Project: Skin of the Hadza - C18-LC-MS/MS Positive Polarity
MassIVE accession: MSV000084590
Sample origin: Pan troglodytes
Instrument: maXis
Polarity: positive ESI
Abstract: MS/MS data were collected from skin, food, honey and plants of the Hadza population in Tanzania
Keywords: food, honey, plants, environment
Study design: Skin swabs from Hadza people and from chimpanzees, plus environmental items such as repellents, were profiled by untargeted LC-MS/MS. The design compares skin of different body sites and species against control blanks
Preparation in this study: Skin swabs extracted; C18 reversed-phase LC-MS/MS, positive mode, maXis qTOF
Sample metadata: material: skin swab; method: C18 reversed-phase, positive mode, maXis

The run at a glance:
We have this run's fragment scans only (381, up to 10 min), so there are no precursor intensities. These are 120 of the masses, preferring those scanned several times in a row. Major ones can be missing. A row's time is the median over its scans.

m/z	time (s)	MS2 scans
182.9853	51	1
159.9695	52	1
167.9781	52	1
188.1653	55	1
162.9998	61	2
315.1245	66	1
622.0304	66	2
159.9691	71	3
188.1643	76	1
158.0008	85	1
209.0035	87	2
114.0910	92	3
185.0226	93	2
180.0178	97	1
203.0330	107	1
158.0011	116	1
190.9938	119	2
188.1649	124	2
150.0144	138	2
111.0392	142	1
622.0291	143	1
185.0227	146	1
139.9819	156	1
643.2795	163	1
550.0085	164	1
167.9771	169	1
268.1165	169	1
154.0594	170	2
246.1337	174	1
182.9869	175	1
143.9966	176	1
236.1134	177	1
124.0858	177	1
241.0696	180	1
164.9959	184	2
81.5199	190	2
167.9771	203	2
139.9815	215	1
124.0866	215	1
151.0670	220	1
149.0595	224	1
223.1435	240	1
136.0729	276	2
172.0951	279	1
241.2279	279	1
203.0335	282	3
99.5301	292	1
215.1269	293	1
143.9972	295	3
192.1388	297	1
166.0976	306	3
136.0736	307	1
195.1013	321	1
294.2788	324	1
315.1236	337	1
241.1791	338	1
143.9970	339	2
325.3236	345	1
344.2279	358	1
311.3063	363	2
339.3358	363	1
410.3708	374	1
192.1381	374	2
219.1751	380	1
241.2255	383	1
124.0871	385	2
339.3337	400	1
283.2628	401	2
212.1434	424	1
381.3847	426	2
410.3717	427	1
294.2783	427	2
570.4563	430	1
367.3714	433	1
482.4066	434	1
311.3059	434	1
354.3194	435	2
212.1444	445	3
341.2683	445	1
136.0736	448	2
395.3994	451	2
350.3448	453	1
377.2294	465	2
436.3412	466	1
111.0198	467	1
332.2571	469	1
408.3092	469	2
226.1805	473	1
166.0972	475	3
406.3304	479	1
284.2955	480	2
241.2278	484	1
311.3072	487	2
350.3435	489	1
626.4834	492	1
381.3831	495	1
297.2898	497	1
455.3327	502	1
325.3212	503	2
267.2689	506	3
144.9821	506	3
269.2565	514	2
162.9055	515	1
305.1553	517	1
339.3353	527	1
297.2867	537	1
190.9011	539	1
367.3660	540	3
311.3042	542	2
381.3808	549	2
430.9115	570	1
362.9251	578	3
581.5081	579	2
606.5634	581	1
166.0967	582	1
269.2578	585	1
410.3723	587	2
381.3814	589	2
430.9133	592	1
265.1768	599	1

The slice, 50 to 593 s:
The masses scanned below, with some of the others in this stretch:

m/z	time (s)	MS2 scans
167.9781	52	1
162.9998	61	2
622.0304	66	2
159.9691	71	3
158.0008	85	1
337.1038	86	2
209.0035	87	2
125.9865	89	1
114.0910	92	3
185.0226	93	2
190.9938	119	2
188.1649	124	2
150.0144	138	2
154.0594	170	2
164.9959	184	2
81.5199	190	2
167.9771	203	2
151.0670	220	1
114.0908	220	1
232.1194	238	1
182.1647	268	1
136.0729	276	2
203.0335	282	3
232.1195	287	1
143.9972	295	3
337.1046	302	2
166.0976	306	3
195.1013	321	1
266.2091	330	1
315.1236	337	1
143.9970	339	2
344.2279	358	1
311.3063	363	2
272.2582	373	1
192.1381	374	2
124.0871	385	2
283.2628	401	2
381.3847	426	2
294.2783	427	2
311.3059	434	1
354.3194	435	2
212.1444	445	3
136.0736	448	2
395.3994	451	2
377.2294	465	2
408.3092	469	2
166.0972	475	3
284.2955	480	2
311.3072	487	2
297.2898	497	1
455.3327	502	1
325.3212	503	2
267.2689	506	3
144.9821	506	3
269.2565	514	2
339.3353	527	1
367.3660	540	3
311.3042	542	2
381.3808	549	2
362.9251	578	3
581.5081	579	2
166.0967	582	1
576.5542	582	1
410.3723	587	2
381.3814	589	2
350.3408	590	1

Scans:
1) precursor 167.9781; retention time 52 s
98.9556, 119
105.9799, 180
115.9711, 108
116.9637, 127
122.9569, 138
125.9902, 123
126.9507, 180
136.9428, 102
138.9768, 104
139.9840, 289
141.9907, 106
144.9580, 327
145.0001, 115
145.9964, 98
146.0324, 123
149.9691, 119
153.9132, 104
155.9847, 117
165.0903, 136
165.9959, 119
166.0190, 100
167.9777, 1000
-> Mass differences fit CO to 139.9840, CH3NO to 122.9569.

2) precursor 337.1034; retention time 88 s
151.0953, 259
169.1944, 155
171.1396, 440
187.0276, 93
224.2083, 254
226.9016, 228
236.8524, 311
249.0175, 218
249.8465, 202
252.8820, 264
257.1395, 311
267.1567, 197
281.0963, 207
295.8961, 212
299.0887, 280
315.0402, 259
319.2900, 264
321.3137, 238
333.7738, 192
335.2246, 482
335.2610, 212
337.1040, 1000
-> Tentative composition C18H18NaO5+. Another ion of the same compound would help confirm this. Much of the strong signal is not assigned to this ion.

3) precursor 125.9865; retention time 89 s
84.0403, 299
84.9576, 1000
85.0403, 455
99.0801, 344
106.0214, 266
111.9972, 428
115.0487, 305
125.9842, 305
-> Likely inorganic or metal-containing ion. A better scan would help confirm this.

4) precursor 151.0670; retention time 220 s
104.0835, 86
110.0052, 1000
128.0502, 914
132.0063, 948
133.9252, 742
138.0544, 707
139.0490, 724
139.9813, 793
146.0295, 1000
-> Fragments with one fitting formula: 104.0835 C3H10N3O+.

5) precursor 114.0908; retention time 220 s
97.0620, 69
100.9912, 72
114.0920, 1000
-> The ion is C6H12NO+. A better scan would help confirm this.

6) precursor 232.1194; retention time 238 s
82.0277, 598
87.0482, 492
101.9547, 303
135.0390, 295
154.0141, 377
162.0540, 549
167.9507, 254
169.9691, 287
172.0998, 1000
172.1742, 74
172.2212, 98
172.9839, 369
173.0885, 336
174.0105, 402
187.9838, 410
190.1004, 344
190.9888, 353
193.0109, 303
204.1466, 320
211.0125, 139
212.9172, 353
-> Tentative composition C10H18NO5+. A better scan would help confirm this. Much of the strong signal is not assigned to this ion.

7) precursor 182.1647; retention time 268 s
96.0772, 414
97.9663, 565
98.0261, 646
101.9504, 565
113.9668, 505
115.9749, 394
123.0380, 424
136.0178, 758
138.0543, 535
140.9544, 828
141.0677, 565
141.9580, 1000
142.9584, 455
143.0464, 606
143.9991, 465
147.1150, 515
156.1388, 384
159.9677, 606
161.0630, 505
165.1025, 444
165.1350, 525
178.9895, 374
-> Tentative composition C10H20N3+. A better scan would help confirm this. Much of the strong signal is not assigned to this ion.

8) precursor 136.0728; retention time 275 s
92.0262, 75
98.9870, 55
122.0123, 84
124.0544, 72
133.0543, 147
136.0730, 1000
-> Tentative composition C6H11NNaO+. A better scan would help confirm this.

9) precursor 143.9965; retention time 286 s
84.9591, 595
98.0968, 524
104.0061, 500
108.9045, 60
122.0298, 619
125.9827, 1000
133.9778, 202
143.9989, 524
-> Likely inorganic or metal-containing ion.

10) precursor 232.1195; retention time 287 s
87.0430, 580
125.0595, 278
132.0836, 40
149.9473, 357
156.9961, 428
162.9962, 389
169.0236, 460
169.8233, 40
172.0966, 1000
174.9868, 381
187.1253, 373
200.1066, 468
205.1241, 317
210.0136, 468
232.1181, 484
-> Unassigned.

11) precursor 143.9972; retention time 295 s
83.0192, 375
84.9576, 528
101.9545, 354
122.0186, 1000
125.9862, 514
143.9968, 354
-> Likely inorganic or metal-containing ion. A better scan would help confirm this.

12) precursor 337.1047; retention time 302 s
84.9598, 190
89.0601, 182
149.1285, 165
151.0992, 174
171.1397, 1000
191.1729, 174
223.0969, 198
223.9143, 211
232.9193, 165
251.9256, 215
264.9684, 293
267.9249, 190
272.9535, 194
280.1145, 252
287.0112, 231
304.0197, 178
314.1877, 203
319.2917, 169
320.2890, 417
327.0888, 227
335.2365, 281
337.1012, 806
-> Fragments with one fitting formula: 171.1397 C10H19O2+, 89.0601 C4H9O2+.

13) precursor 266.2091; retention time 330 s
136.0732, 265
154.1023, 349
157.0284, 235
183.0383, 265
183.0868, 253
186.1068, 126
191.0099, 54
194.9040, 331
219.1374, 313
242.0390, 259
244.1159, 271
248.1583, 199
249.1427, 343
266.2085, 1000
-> The ion is C14H29NNaO2+. Another ion of the same compound would help confirm this. Much of the strong signal is not assigned to this ion.

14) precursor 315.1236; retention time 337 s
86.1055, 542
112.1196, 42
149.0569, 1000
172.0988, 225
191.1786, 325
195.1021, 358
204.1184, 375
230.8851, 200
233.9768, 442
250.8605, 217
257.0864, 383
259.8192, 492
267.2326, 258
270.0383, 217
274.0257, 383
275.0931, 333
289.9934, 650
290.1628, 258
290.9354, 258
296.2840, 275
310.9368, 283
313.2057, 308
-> Tentative composition C18H19O5+. A better scan would help confirm this. Much of the strong signal is not assigned to this ion.

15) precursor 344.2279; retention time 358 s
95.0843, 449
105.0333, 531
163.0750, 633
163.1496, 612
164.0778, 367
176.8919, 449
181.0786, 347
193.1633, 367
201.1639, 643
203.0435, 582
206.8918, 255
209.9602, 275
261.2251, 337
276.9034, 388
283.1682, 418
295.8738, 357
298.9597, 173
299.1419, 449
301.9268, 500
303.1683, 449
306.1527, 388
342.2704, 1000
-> Tentative composition C14H34NO8+. The call may need more than this one scan. Much of the strong signal is not assigned to this ion.

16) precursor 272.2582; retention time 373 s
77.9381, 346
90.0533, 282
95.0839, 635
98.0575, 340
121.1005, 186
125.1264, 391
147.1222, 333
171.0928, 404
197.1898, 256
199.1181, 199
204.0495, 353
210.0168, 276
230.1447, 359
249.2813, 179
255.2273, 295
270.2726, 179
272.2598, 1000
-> Tentative composition C16H34NO2+. A better scan would help confirm this. Much of the strong signal is not assigned to this ion.

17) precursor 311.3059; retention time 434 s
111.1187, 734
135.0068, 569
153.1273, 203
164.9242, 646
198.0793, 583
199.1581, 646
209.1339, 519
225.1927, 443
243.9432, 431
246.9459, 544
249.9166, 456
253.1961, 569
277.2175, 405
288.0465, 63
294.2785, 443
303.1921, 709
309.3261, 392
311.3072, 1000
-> Peaks explained: 294.2785 C19H36NO+, 153.1273 C10H17O+. Tentative composition C19H39N2O+.

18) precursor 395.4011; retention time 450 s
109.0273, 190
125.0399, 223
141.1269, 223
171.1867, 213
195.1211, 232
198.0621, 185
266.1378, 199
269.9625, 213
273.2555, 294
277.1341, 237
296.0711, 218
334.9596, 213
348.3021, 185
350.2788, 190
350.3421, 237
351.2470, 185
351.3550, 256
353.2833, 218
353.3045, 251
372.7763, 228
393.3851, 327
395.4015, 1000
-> Mass differences fit C2H7N to 350.3421. Fragments with one fitting formula: 171.1867 C10H23N2+.

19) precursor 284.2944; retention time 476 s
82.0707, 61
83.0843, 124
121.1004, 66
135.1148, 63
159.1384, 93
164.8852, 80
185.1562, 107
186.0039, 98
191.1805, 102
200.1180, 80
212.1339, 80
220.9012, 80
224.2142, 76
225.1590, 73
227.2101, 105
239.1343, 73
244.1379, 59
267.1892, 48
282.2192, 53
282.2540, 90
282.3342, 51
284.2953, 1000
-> Tentative composition C18H38NO+. A better scan would help confirm this.

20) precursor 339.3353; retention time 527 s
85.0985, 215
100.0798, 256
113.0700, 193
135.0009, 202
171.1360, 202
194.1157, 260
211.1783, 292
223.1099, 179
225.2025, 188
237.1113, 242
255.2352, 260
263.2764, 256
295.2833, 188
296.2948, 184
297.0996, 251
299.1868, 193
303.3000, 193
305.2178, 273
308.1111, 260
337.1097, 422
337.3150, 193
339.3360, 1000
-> No confident match or formula.

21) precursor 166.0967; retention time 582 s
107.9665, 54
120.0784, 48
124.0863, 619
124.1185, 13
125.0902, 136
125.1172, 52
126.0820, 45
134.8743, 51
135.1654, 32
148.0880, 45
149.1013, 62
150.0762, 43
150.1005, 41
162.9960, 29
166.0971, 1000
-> Ion C8H12N3O+, likely [M+H]+ of C8H11N3O; structure open. A better scan would help confirm this.

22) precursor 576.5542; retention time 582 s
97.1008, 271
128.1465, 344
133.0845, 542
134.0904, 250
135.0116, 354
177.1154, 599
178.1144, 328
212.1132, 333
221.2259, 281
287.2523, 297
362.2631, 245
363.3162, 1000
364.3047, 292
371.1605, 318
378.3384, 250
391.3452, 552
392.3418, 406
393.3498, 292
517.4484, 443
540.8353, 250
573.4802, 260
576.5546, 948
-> Fragments with one fitting formula: 97.1008 C7H13+.

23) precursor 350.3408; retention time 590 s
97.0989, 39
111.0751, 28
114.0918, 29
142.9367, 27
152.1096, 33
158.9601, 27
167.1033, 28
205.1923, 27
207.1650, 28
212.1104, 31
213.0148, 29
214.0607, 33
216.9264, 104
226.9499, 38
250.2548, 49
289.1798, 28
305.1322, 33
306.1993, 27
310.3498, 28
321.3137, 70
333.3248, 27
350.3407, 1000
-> Unassigned.

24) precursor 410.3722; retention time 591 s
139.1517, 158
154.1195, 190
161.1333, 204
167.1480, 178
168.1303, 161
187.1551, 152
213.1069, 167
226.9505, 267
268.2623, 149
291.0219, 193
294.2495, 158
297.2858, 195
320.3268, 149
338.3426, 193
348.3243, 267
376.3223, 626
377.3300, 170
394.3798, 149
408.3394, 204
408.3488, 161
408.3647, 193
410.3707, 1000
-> Fragments with one fitting formula: 161.1333 C12H17+.

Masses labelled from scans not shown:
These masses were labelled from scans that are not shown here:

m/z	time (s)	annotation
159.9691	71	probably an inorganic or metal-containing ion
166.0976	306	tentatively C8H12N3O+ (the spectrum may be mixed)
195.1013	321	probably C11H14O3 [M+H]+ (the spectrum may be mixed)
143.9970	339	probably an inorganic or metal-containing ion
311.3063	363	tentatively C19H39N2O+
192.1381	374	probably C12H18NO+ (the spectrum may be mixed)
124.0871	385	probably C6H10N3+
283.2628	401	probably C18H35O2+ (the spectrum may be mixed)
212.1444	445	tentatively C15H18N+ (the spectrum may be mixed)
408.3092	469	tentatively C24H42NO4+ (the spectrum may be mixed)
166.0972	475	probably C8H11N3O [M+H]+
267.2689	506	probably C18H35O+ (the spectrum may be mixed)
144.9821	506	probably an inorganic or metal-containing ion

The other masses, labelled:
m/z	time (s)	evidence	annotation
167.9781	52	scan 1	not assigned
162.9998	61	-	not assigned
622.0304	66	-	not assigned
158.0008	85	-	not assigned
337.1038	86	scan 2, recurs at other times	tentatively C18H18NaO5+ (the spectrum may be mixed) (perhaps background, or a peak's tail)
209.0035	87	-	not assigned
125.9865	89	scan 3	probably an inorganic or metal-containing ion
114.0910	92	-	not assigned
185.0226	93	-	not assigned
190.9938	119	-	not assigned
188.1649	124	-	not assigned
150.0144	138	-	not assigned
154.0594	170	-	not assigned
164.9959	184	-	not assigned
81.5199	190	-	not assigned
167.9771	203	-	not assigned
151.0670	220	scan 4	not assigned
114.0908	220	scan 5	probably C6H12NO+
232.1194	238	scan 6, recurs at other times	tentatively C10H18NO5+ (the spectrum may be mixed) (perhaps background, or a peak's tail)
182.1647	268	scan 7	tentatively C10H20N3+ (the spectrum may be mixed)
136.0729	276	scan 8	tentatively C6H11NNaO+
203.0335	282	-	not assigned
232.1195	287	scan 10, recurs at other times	not assigned (perhaps background, or a peak's tail)
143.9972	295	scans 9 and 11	probably an inorganic or metal-containing ion
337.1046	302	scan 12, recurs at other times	not assigned (perhaps background, or a peak's tail)
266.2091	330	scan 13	probably C14H29NNaO2+ (the spectrum may be mixed)
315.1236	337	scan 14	tentatively C18H19O5+ (the spectrum may be mixed)
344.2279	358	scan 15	tentatively C14H34NO8+ (the spectrum may be mixed)
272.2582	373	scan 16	tentatively C16H34NO2+ (the spectrum may be mixed)
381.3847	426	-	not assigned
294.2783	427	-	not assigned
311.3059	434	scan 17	tentatively C19H39N2O+
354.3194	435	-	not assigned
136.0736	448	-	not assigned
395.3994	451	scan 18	not assigned
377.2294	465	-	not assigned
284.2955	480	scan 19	tentatively C18H38NO+
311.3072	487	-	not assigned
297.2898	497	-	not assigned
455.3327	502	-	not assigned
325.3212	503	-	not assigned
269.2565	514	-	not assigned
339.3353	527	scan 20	not assigned
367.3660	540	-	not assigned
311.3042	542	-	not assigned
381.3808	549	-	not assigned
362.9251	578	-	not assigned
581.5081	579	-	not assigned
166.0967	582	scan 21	probably C8H11N3O [M+H]+
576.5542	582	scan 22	not assigned
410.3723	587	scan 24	not assigned
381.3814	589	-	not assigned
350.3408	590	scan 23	not assigned